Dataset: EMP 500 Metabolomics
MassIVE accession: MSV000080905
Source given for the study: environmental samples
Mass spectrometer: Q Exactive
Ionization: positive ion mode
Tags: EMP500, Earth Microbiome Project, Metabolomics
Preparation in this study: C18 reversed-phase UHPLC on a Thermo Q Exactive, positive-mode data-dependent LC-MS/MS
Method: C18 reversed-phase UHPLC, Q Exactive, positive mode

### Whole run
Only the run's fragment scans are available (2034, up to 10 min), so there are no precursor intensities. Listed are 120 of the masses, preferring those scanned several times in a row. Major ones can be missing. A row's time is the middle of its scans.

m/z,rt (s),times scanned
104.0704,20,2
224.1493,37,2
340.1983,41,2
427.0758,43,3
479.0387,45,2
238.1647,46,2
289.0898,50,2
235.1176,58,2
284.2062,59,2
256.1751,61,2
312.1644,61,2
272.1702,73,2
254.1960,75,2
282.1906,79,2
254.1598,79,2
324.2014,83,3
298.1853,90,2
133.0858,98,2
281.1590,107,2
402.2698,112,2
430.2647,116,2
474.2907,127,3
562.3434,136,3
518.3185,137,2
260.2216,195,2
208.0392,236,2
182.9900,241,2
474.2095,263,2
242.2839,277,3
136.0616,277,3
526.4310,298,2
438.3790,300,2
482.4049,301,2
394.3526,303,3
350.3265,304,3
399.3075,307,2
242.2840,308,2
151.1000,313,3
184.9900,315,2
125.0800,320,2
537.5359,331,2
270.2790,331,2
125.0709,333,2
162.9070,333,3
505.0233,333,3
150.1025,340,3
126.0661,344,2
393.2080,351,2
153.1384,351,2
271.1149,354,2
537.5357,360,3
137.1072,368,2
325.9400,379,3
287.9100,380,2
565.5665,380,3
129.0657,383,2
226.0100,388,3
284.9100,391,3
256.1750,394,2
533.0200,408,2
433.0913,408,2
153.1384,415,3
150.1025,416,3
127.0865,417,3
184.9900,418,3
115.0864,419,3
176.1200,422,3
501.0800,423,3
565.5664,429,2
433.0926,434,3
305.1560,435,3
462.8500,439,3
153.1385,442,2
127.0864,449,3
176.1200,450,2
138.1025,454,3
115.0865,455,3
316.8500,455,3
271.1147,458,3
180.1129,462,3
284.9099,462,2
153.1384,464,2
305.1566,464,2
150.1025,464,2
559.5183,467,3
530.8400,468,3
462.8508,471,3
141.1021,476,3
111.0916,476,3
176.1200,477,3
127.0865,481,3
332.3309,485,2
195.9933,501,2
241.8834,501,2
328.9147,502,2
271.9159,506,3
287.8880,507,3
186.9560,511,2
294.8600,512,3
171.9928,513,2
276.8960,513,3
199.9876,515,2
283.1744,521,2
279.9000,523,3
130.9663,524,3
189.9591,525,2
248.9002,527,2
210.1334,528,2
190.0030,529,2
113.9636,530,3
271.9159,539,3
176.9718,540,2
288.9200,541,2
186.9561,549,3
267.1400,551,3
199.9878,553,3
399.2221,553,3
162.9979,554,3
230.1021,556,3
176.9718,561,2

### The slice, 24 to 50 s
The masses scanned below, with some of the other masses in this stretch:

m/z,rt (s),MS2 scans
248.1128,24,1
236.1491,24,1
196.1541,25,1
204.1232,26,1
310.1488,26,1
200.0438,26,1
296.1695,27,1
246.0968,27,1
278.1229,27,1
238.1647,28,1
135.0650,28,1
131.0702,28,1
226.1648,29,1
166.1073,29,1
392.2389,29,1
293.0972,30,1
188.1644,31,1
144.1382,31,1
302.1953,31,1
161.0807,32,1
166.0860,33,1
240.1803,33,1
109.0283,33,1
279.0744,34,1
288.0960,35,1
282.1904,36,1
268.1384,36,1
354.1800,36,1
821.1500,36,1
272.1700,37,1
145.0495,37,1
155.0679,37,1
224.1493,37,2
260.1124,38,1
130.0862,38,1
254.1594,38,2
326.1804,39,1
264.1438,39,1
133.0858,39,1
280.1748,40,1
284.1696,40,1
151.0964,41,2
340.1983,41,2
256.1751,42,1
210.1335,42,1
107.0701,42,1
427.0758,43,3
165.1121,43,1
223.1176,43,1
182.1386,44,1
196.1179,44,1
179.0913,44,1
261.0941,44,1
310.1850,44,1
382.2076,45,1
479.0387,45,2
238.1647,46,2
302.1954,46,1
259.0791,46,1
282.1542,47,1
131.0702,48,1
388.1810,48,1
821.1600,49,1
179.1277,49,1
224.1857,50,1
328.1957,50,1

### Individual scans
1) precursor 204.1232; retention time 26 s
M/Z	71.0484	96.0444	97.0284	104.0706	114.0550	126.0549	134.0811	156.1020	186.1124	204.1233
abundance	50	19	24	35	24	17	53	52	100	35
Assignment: Best ion formula, uncertain: C9H18NO4+. Estimated probability 0.68.
Fragment ions:
- 204.1233 = C9H18NO4+ precursor
- 186.1124 = C9H16NO3+
- 156.1020 = C8H14NO2+
- 134.0811 = C5H12NO3+
- 126.0549 = C6H8NO2+
- 114.0550 = C5H8NO2+
- 104.0706 = C4H10NO2+
- 97.0284 = C5H5O2+
- 96.0444 = C5H6NO+
- 71.0484 = C4H7O+

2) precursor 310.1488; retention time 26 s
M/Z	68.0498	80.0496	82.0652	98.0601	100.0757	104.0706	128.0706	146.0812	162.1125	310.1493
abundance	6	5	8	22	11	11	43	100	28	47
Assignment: Best ion formula, uncertain: C12H24NO8+. Estimated probability 0.78.
Fragment ions:
- 310.1493 = C12H24NO8+ precursor
- 162.1125 = C7H16NO3+
- 146.0812 = C6H12NO3+
- 128.0706 = C6H10NO2+
- 104.0706 = C4H10NO2+
- 100.0757 = C5H10NO+
- 98.0601 = C5H8NO+
- 82.0652 = C5H8N+
- 80.0496 = C5H6N+
- 68.0498 = C4H6N+

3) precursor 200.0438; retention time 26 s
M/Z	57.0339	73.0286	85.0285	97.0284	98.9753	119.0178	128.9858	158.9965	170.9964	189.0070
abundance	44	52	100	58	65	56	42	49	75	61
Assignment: Reads as calcium adduct ion (CaC4H13N2O3Na+). Estimated probability 0.63.

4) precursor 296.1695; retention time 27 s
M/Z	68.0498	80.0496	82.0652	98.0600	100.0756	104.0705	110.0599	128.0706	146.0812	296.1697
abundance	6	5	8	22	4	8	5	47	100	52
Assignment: Best ion formula, uncertain: C12H26NO7+. Estimated probability 0.61.
Fragment ions:
- 296.1697 = C12H26NO7+ precursor
- 146.0812 = C6H12NO3+
- 128.0706 = C6H10NO2+
- 110.0599 = C6H8NO+
- 104.0705 = C4H10NO2+
- 100.0756 = C5H10NO+
- 98.0600 = C5H8NO+
- 82.0652 = C5H8N+
- 80.0496 = C5H6N+
- 68.0498 = C4H6N+

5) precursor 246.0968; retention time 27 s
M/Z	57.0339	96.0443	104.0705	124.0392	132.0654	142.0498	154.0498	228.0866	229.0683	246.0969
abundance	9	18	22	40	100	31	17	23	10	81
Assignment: Composition C10H16NO6+; not identified further. Estimated probability 0.99.
Fragment ions:
- 246.0969 = C10H16NO6+ precursor
- 228.0866 = C10H14NO5+
- 154.0498 = C7H8NO3+
- 142.0498 = C6H8NO3+
- 132.0654 = C5H10NO3+
- 124.0392 = C6H6NO2+
- 104.0705 = C4H10NO2+
- 96.0443 = C5H6NO+
- 57.0339 = C3H5O+

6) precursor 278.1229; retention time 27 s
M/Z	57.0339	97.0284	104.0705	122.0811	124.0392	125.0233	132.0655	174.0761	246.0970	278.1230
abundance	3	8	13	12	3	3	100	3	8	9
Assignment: Composition C11H20NO7+; not identified further. Estimated probability 0.99.
Fragment ions:
- 278.1230 = C11H20NO7+ precursor
- 246.0970 = C10H16NO6+
- 132.0655 = C5H10NO3+
- 122.0811 = C4H12NO3+
- 104.0705 = C4H10NO2+
- 97.0284 = C5H5O2+

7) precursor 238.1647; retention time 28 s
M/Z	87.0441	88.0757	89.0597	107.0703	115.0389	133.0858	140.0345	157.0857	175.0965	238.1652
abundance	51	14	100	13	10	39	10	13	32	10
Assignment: Composition C10H24NO5+; not identified further. Estimated probability 0.99.
Candidates, with the chance of each:
- 15-Crown-5, C1COCCOCCOCCOCCO1 as [M+NH4]+ (0.18)
- 2-[2-[2-(2-ethenoxyethoxy)ethoxy]ethoxy]ethanol, C=COCCOCCOCCOCCO as [M+NH4]+ (0.17)
- 2-[2-[2-[2-(2-aminoethoxy)ethoxy]ethoxy]ethoxy]ethanol, NCCOCCOCCOCCOCCO as [M+H]+ (0.10)
- none of these (0.55)
Fragment ions:
- 238.1652 = C10H24NO5+ precursor
- 175.0965 = C8H15O4+
- 157.0857 = C8H13O3+
- 115.0389 = C5H7O3+
- 107.0703 = C4H11O3+
- 89.0597 = C4H9O2+
- 87.0441 = C4H7O2+

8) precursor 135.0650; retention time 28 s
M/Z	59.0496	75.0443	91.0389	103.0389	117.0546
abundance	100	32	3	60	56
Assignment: C5H11O4+; most likely C5H10O4 as [M+H]+. No structure assigned. Estimated probability 0.99.
Fragment ions:
- 117.0546 = C5H9O3+
- 103.0389 = C4H7O3+
- 75.0443 = C3H7O2+
- 59.0496 = C3H7O+

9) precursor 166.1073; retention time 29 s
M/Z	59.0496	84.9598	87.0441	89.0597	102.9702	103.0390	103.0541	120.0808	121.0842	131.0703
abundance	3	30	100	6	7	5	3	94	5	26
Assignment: C6H16NO4+; most likely C6H12O4 as [M+NH4]+. No structure assigned. Estimated probability 0.99.
Fragment ions:
- 131.0703 = C6H11O3+
- 103.0390 = C4H7O3+
- 89.0597 = C4H9O2+
- 87.0441 = C4H7O2+

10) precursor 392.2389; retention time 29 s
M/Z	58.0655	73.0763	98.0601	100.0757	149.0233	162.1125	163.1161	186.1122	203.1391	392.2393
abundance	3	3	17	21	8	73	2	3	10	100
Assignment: Low-mass fragments fit 100.0757 C5H10NO+, 98.0601 C5H8NO+. Candidate ion formulas, none certain: C17H34N3O7+ 0.35. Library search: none.

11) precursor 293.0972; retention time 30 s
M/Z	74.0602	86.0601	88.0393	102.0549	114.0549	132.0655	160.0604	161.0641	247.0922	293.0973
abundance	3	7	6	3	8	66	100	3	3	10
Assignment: Level 2: EDTA | C10H16N2O8 | [M+H]+ | O=C(O)CN(CCN(CC(=O)O)CC(=O)O)CC(=O)O.
Fragment ions:
- 293.0973 = C10H17N2O8+ precursor
- 247.0922 = C9H15N2O6+
- 160.0604 = C6H10NO4+ from *CCN(CC(=O)O)CC(=O)O
- 132.0655 = C5H10NO3+
- 114.0549 = C5H8NO2+
- 102.0549 = C4H8NO2+
- 88.0393 = C3H6NO2+
- 86.0601 = C4H8NO+
- 74.0602 = C3H8NO+

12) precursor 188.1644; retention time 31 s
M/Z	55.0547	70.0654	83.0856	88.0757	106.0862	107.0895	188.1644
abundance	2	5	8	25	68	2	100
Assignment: C10H22NO2+; most likely C10H21NO2 as [M+H]+. No structure assigned. Estimated probability 0.99. Class: Organonitrogen compounds.
Candidates for C10H21NO2 [M+H]+, with the chance of each:
- Cyclohexyldiethanolamine, OCCN(CCO)C1CCCCC1 (0.39)
- none of these (0.61)
Fragment ions:
- 188.1644 = C10H22NO2+ precursor
- 106.0862 = C4H12NO2+
- 88.0757 = C4H10NO+
- 83.0856 = C6H11+
- 70.0654 = C4H8N+

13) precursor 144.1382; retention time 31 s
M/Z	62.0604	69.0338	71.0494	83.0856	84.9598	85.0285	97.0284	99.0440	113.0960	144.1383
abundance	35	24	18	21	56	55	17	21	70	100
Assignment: C8H18NO+; most likely C8H17NO as [M+H]+. No structure assigned. Estimated probability 0.96.
Fragment ions:
- 144.1383 = C8H18NO+ precursor
- 113.0960 = C7H13O+
- 83.0856 = C6H11+
- 71.0494 = C4H7O+
- 69.0338 = C4H5O+
- 62.0604 = C2H8NO+

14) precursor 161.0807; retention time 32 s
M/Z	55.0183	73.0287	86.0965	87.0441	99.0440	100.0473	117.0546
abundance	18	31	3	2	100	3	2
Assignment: C7H13O4+; most likely C7H12O4 as [M+H]+. No structure assigned. Estimated probability 0.84.
Fragment ions:
- 99.0440 = C5H7O2+
- 73.0287 = C3H5O2+
- 55.0183 = C3H3O+

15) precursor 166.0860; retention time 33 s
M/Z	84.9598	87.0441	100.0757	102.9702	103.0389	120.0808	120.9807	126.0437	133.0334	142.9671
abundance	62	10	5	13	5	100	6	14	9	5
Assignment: Composition C9H12NO2+; not identified further. Estimated probability 1.00.
Candidates, with the chance of each:
- Cinnamic acid, O=C(O)C=Cc1ccccc1 as [M+NH4]+ (0.25)
- Phenylalanine, NC(Cc1ccccc1)C(=O)O as [M+H]+ (0.10)
- none of these (0.65)
Fragment ions:
- 120.0808 = C8H10N+
- 100.0757 = C5H10NO+
- 87.0441 = C4H7O2+

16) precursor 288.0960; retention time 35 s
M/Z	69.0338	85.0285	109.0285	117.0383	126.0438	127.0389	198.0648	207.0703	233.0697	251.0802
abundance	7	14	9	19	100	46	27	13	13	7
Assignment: Neutral losses: C6H10O5 to 126.0438. Low-mass fragments fit 109.0285 C6H5O2+, 85.0285 C4H5O2+, 69.0338 C4H5O+. No formula scored well. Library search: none.

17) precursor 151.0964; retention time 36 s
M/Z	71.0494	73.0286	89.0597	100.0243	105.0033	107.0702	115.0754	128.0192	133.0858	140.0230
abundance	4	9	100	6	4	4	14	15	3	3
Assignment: C6H15O4+; most likely C6H14O4 as [M+H]+. No structure assigned. Estimated probability 0.93.
Candidates for C6H14O4 [M+H]+, with the chance of each:
- Triethylene glycol, OCCOCCOCCO (0.54)
- none of these (0.46)
Fragment ions:
- 115.0754 = C6H11O2+
- 89.0597 = C4H9O2+
- 73.0286 = C3H5O2+

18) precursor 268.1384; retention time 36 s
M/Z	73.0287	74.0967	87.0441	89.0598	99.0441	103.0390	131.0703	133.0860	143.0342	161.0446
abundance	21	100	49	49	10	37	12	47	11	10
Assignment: Composition C10H22NO7+; not identified further. Estimated probability 1.00.
Fragment ions:
- 143.0342 = C6H7O4+
- 131.0703 = C6H11O3+
- 103.0390 = C4H7O3+
- 99.0441 = C5H7O2+
- 89.0598 = C4H9O2+
- 87.0441 = C4H7O2+
- 73.0287 = C3H5O2+

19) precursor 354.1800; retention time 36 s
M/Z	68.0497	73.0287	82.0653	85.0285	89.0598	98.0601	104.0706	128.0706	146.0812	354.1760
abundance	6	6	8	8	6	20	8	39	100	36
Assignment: Low-mass fragments fit 146.0812 C6H12NO3+, 128.0706 C6H10NO2+, 104.0706 C4H10NO2+, 98.0601 C5H8NO+, 89.0598 C4H9O2+, 85.0285 C4H5O2+, 82.0653 C5H8N+, 73.0287 C3H5O2+, 68.0497 C4H6N+. Candidate ion formulas, none certain: C20H24N3O3+ 0.09. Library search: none.

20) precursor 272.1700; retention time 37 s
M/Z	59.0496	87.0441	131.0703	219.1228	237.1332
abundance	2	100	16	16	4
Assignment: C10H26NO7+; most likely C10H22O7 as [M+NH4]+. No structure assigned. Estimated probability 0.83.
Fragment ions:
- 237.1332 = C10H21O6+
- 219.1228 = C10H19O5+
- 131.0703 = C6H11O3+
- 87.0441 = C4H7O2+

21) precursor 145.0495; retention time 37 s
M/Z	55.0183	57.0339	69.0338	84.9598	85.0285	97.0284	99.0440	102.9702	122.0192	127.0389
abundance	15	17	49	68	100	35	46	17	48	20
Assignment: Composition C6H9O4+; not identified further. Estimated probability 1.00.
Fragment ions:
- 127.0389 = C6H7O3+
- 99.0440 = C5H7O2+
- 97.0284 = C5H5O2+
- 85.0285 = C4H5O2+
- 69.0338 = C4H5O+
- 57.0339 = C3H5O+
- 55.0183 = C3H3O+

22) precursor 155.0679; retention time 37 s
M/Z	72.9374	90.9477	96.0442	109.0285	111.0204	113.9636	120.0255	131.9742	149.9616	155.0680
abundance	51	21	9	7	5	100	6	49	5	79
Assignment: Best ion formula, uncertain: C6H12NaO3+. Another ion of the same compound would help confirm this. Some main peaks are unassigned, so the spectrum may be mixed.

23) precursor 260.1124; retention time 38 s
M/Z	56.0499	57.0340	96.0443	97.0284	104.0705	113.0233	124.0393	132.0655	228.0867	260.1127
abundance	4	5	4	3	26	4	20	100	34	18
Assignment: Best ion formula, uncertain: C11H18NO6+. Estimated probability 0.69.
Fragment ions:
- 260.1127 = C11H18NO6+ precursor
- 228.0867 = C10H14NO5+
- 132.0655 = C5H10NO3+
- 124.0393 = C6H6NO2+
- 104.0705 = C4H10NO2+
- 96.0443 = C5H6NO+
- 57.0340 = C3H5O+

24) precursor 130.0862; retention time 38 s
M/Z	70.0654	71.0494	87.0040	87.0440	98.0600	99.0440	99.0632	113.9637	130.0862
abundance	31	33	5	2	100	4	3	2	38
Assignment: Composition C6H12NO2+; not identified further. Estimated probability 1.00.
Fragment ions:
- 130.0862 = C6H12NO2+ precursor
- 98.0600 = C5H8NO+
- 71.0494 = C4H7O+
- 70.0654 = C4H8N+

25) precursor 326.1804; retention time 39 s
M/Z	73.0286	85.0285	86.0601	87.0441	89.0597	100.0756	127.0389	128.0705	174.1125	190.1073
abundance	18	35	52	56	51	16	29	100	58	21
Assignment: Best ion formula, uncertain: C13H28NO8+. Estimated probability 0.79.
Fragment ions:
- 190.1073 = C8H16NO4+
- 174.1125 = C8H16NO3+
- 128.0705 = C6H10NO2+
- 127.0389 = C6H7O3+
- 100.0756 = C5H10NO+
- 89.0597 = C4H9O2+
- 87.0441 = C4H7O2+
- 86.0601 = C4H8NO+
- 85.0285 = C4H5O2+
- 73.0286 = C3H5O2+

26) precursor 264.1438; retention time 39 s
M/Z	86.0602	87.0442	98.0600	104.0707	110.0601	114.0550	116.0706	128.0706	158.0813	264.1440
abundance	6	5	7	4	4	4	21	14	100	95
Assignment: Composition C11H22NO6+; not identified further. Estimated probability 0.99.
Fragment ions:
- 264.1440 = C11H22NO6+ precursor
- 158.0813 = C7H12NO3+
- 128.0706 = C6H10NO2+
- 116.0706 = C5H10NO2+
- 114.0550 = C5H8NO2+
- 110.0601 = C6H8NO+
- 98.0600 = C5H8NO+
- 87.0442 = C4H7O2+
- 86.0602 = C4H8NO+

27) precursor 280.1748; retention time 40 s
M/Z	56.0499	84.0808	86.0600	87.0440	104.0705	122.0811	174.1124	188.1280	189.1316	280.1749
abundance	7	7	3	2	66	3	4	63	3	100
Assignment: Best ion formula, uncertain: C12H26NO6+. Another ion of the same compound would help confirm this. Estimated probability 0.85.
Fragment ions:
- 280.1749 = C12H26NO6+ precursor
- 188.1280 = C9H18NO3+
- 174.1124 = C8H16NO3+
- 122.0811 = C4H12NO3+
- 104.0705 = C4H10NO2+
- 86.0600 = C4H8NO+
- 84.0808 = C5H10N+
- 56.0499 = C3H6N+

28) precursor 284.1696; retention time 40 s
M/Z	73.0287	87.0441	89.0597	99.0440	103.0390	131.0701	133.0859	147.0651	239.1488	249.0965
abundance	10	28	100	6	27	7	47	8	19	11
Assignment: C11H26NO7+; most likely C11H22O7 as [M+NH4]+. No structure assigned. Estimated probability 0.95. Class: Carboxylic acids and derivatives.
Fragment ions:
- 239.1488 = C10H23O6+
- 147.0651 = C6H11O4+
- 131.0701 = C6H11O3+
- 103.0390 = C4H7O3+
- 99.0440 = C5H7O2+
- 89.0597 = C4H9O2+
- 87.0441 = C4H7O2+
- 73.0287 = C3H5O2+

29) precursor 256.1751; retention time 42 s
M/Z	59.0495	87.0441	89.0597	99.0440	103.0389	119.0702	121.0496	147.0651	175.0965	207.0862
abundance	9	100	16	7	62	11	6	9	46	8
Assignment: C10H26NO6+; most likely C10H22O6 as [M+NH4]+. No structure assigned. Estimated probability 0.94.
Fragment ions:
- 175.0965 = C8H15O4+
- 121.0496 = C4H9O4+
- 119.0702 = C5H11O3+
- 103.0389 = C4H7O3+
- 99.0440 = C5H7O2+
- 89.0597 = C4H9O2+
- 87.0441 = C4H7O2+
- 59.0495 = C3H7O+

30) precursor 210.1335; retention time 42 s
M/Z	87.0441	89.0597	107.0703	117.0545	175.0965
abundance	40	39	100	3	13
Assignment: Composition C8H20NO5+; not identified further. Estimated probability 1.00.
Fragment ions:
- 175.0965 = C8H15O4+
- 107.0703 = C4H11O3+
- 89.0597 = C4H9O2+
- 87.0441 = C4H7O2+

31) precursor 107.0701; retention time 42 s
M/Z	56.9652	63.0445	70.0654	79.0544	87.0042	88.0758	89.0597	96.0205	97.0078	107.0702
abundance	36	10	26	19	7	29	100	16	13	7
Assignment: Neutral losses: H2O to 89.0597. Low-mass fragments fit 89.0597 C4H9O2+, 70.0654 C4H8N+, 63.0445 C2H7O2+. Commonly read as 89.0597 (polyethylene glycol unit), 70.0654 (proline immonium), though other structures fit. No formula scored well. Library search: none.

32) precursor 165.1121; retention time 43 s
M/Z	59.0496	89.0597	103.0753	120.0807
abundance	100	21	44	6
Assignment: Composition C7H17O4+; not identified further. Estimated probability 1.00. Class: Organooxygen compounds.
Fragment ions:
- 103.0753 = C5H11O2+
- 89.0597 = C4H9O2+
- 59.0496 = C3H7O+

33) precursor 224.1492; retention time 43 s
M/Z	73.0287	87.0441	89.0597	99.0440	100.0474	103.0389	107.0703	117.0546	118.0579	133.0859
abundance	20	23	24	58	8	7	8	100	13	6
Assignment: C9H22NO5+; most likely C9H18O5 as [M+NH4]+. No structure assigned. Estimated probability 0.98.
Fragment ions:
- 117.0546 = C5H9O3+
- 107.0703 = C4H11O3+
- 103.0389 = C4H7O3+
- 99.0440 = C5H7O2+
- 89.0597 = C4H9O2+
- 87.0441 = C4H7O2+
- 73.0287 = C3H5O2+

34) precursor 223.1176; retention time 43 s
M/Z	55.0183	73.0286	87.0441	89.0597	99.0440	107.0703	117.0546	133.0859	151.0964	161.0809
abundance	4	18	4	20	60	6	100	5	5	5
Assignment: C9H19O6+; most likely C9H18O6 as [M+H]+. No structure assigned. Estimated probability 0.98.
Candidates for C9H18O6 [M+H]+, with the chance of each:
- 2-[2-(2-hydroxyethoxy)ethoxy]ethyl 2-hydroxypropanoate, CC(O)C(=O)OCCOCCOCCO (0.21)
- O=C(CCO)OCCOCCOCCO (in silico) (0.12)
- none of these (0.67)
Fragment ions:
- 161.0809 = C7H13O4+
- 151.0964 = C6H15O4+
- 117.0546 = C5H9O3+
- 107.0703 = C4H11O3+
- 99.0440 = C5H7O2+
- 89.0597 = C4H9O2+
- 87.0441 = C4H7O2+
- 73.0286 = C3H5O2+
- 55.0183 = C3H3O+

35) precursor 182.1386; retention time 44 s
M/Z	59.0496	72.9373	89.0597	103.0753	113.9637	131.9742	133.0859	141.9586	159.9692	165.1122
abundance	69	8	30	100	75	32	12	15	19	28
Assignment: C7H20NO4+; most likely C7H16O4 as [M+NH4]+. No structure assigned. Estimated probability 0.95. Class: Organooxygen compounds.
Candidates for C7H16O4 [M+NH4]+, with the chance of each:
- Triethylene glycol monomethyl ether, COCCOCCOCCO (0.28)
- 1-[2-(2-hydroxyethoxy)ethoxy]propan-2-ol, CC(O)COCCOCCO (0.13)
- 3-[2-(2-hydroxyethoxy)ethoxy]propan-1-ol, OCCCOCCOCCO (0.07)
- 2-[2-(2-hydroxyethoxy)ethoxy]propan-1-ol, CC(CO)OCCOCCO (in silico) (0.03)
- none of these (0.49)
Fragment ions:
- 165.1122 = C7H17O4+
- 103.0753 = C5H11O2+
- 89.0597 = C4H9O2+
- 59.0496 = C3H7O+

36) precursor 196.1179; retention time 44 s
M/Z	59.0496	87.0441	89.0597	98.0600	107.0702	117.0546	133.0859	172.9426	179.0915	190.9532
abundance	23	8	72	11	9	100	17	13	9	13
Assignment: C7H18NO5+; most likely C7H14O5 as [M+NH4]+. No structure assigned. Estimated probability 0.91.
Candidates for C7H14O5 [M+NH4]+, with the chance of each:
- 2-(2-hydroxyethoxy)ethyl 2-methoxyacetate, COCC(=O)OCCOCCO (0.11)
- methyl 2-[2-(2-hydroxyethoxy)ethoxy]acetate, COC(=O)COCCOCCO (0.05)
- none of these (0.84)
Fragment ions:
- 179.0915 = C7H15O5+
- 117.0546 = C5H9O3+
- 107.0702 = C4H11O3+
- 89.0597 = C4H9O2+
- 87.0441 = C4H7O2+
- 59.0496 = C3H7O+

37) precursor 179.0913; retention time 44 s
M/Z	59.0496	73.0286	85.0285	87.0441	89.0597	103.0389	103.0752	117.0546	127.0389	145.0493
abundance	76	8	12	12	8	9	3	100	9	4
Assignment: Appears at about the same time as scan 36, and together they fit one molecule, C7H14O5, as [M+NH4]+ there and [M+H]+ here. That would make the ion C7H15O5+.
Candidates for C7H14O5 [M+H]+, with the chance of each:
- 2-(2-hydroxyethoxy)ethyl 2-methoxyacetate, COCC(=O)OCCOCCO (0.07)
- methyl 2-[2-(2-hydroxyethoxy)ethoxy]acetate, COC(=O)COCCOCCO (0.06)
- none of these (0.87)
Fragment ions:
- 127.0389 = C6H7O3+
- 117.0546 = C5H9O3+
- 103.0389 = C4H7O3+
- 89.0597 = C4H9O2+
- 87.0441 = C4H7O2+
- 85.0285 = C4H5O2+
- 73.0286 = C3H5O2+
- 59.0496 = C3H7O+

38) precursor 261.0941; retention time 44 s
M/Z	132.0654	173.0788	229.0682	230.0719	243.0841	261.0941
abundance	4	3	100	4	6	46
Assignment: C9H18NaO7+; most likely C9H18O7 as [M+Na]+. No structure assigned. Estimated probability 0.98.
Fragment ions:
- 261.0941 = C9H18NaO7+ precursor
- 243.0841 = C9H16NaO6+
- 229.0682 = C8H14NaO6+

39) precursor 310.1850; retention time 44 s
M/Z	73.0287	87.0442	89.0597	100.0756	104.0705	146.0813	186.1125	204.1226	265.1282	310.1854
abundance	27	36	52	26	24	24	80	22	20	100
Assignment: Best ion formula, uncertain: C13H28NO7+. Another ion of the same compound would help confirm this. Estimated probability 0.51.
Fragment ions:
- 310.1854 = C13H28NO7+ precursor
- 265.1282 = C11H21O7+
- 204.1226 = C9H18NO4+
- 146.0813 = C6H12NO3+
- 104.0705 = C4H10NO2+
- 100.0756 = C5H10NO+
- 89.0597 = C4H9O2+
- 87.0442 = C4H7O2+
- 73.0287 = C3H5O2+

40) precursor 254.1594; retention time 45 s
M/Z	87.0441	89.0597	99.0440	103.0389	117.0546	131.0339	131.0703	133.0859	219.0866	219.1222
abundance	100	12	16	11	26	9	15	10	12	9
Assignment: C10H24NO6+; most likely C10H20O6 as [M+NH4]+. No structure assigned. Estimated probability 0.96.
Candidates for C10H20O6 [M+NH4]+, with the chance of each:
- 1,4,7,10,13-pentaoxacyclopentadecan-2-ol, OC1COCCOCCOCCOCCO1 (0.05)
- methyl 3-[2-[2-(2-hydroxyethoxy)ethoxy]ethoxy]propanoate, COC(=O)CCOCCOCCOCCO (0.03)
- 2-[2-[2-(2-hydroxyethoxy)ethoxy]ethoxy]ethyl acetate, CC(=O)OCCOCCOCCOCCO (in silico) (0.03)
- none of these (0.89)
Fragment ions:
- 219.1222 = C10H19O5+
- 131.0703 = C6H11O3+
- 131.0339 = C5H7O4+
- 117.0546 = C5H9O3+
- 103.0389 = C4H7O3+
- 99.0440 = C5H7O2+
- 89.0597 = C4H9O2+
- 87.0441 = C4H7O2+

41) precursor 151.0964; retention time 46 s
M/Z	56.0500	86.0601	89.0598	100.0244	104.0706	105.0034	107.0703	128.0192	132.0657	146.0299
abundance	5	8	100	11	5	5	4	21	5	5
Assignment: C6H15O4+; most likely C6H14O4 as [M+H]+. No structure assigned. Estimated probability 0.95.
Candidates for C6H14O4 [M+H]+, with the chance of each:
- Triethylene glycol, OCCOCCOCCO (0.55)
- none of these (0.45)
Fragment ions:
- 107.0703 = C4H11O3+
- 89.0598 = C4H9O2+

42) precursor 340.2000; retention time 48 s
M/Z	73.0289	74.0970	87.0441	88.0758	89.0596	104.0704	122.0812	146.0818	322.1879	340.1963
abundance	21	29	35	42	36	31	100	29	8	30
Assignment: Low-mass fragments fit 146.0818 C6H12NO3+, 122.0812 C4H12NO3+, 104.0704 C4H10NO2+, 89.0596 C4H9O2+, 88.0758 C4H10NO+, 87.0441 C4H7O2+, 74.0970 C4H12N+, 73.0289 C3H5O2+. Commonly read as 89.0596 (polyethylene glycol unit), though other structures fit. No formula scored well. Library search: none.

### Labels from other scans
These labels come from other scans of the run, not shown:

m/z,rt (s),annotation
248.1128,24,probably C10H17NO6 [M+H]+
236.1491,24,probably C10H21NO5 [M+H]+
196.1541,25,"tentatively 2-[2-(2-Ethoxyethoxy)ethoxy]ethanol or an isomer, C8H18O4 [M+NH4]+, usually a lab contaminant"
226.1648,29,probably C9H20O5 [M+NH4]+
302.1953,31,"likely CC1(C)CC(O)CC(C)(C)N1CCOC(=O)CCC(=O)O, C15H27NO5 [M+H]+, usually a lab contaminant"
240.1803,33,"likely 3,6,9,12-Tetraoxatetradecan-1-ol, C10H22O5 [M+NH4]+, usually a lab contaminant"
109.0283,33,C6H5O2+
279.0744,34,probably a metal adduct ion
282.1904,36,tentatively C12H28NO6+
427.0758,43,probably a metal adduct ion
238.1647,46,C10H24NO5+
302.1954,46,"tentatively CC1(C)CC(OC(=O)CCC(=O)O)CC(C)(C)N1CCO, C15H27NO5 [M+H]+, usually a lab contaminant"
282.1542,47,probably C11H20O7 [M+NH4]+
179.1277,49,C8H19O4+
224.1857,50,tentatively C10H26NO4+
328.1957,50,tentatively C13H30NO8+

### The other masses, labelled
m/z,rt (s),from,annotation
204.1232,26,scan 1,tentatively C9H18NO4+
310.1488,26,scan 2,tentatively C12H24NO8+
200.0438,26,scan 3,probably a calcium adduct ion
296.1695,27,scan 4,tentatively C12H26NO7+
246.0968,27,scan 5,C10H16NO6+
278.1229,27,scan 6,C11H20NO7+
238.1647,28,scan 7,C10H24NO5+
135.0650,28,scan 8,probably C5H10O4 [M+H]+
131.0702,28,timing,probably [M+H-H2O]+ of the molecule that gives 166.1073 (C6H12O4)
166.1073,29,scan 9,probably C6H12O4 [M+NH4]+
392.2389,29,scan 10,not assigned
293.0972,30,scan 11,"putatively EDTA, C10H16N2O8 [M+H]+, usually a lab contaminant"
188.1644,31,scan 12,probably C10H21NO2 [M+H]+
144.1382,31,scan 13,probably C8H17NO [M+H]+
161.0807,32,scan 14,probably C7H12O4 [M+H]+
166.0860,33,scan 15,C9H12NO2+
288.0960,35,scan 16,not assigned
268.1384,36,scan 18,C10H22NO7+
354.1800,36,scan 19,not assigned
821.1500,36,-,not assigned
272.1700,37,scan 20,probably C10H22O7 [M+NH4]+
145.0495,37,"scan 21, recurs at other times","C6H9O4+ (perhaps background, or a peak's tail)"
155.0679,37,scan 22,tentatively C6H12NaO3+ (the spectrum may be mixed)
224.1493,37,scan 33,probably C9H18O5 [M+NH4]+
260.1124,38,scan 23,tentatively C11H18NO6+
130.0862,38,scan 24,C6H12NO2+
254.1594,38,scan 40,probably C10H20O6 [M+NH4]+
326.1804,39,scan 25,tentatively C13H28NO8+
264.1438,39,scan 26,C11H22NO6+
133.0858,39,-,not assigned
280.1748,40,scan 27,tentatively C12H26NO6+
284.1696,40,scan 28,probably C11H22O7 [M+NH4]+
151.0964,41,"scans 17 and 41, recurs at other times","probably C6H14O4 [M+H]+ (perhaps background, or a peak's tail)"
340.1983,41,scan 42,not assigned
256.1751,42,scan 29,probably C10H22O6 [M+NH4]+
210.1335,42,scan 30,C8H20NO5+
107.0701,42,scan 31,not assigned
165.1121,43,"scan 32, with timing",probably [M+H]+ of the molecule that gives 182.1386 (C7H16O4)
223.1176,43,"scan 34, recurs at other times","probably C9H18O6 [M+H]+ (perhaps background, or a peak's tail)"
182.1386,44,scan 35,probably C7H16O4 [M+NH4]+
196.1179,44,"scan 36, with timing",probably [M+NH4]+ of the molecule that gives 179.0913 (C7H14O5)
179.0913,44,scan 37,probably C7H14O5 [M+H]+
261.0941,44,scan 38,probably C9H18O7 [M+Na]+
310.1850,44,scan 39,tentatively C13H28NO7+
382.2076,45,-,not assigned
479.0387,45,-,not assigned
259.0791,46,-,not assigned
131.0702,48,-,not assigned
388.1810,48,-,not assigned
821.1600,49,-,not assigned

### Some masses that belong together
- At 29 s, 2 masses probably come from one molecule, C6H12O4: 166.1073 [M+NH4]+ and 131.0702 [M+H-H2O]+.
- At 44 s, 2 masses probably come from one molecule, C7H16O4: 182.1386 [M+NH4]+ and 165.1121 [M+H]+.
- At 44 s, 2 masses probably come from one molecule, C7H14O5: 179.0913 [M+H]+ and 196.1179 [M+NH4]+.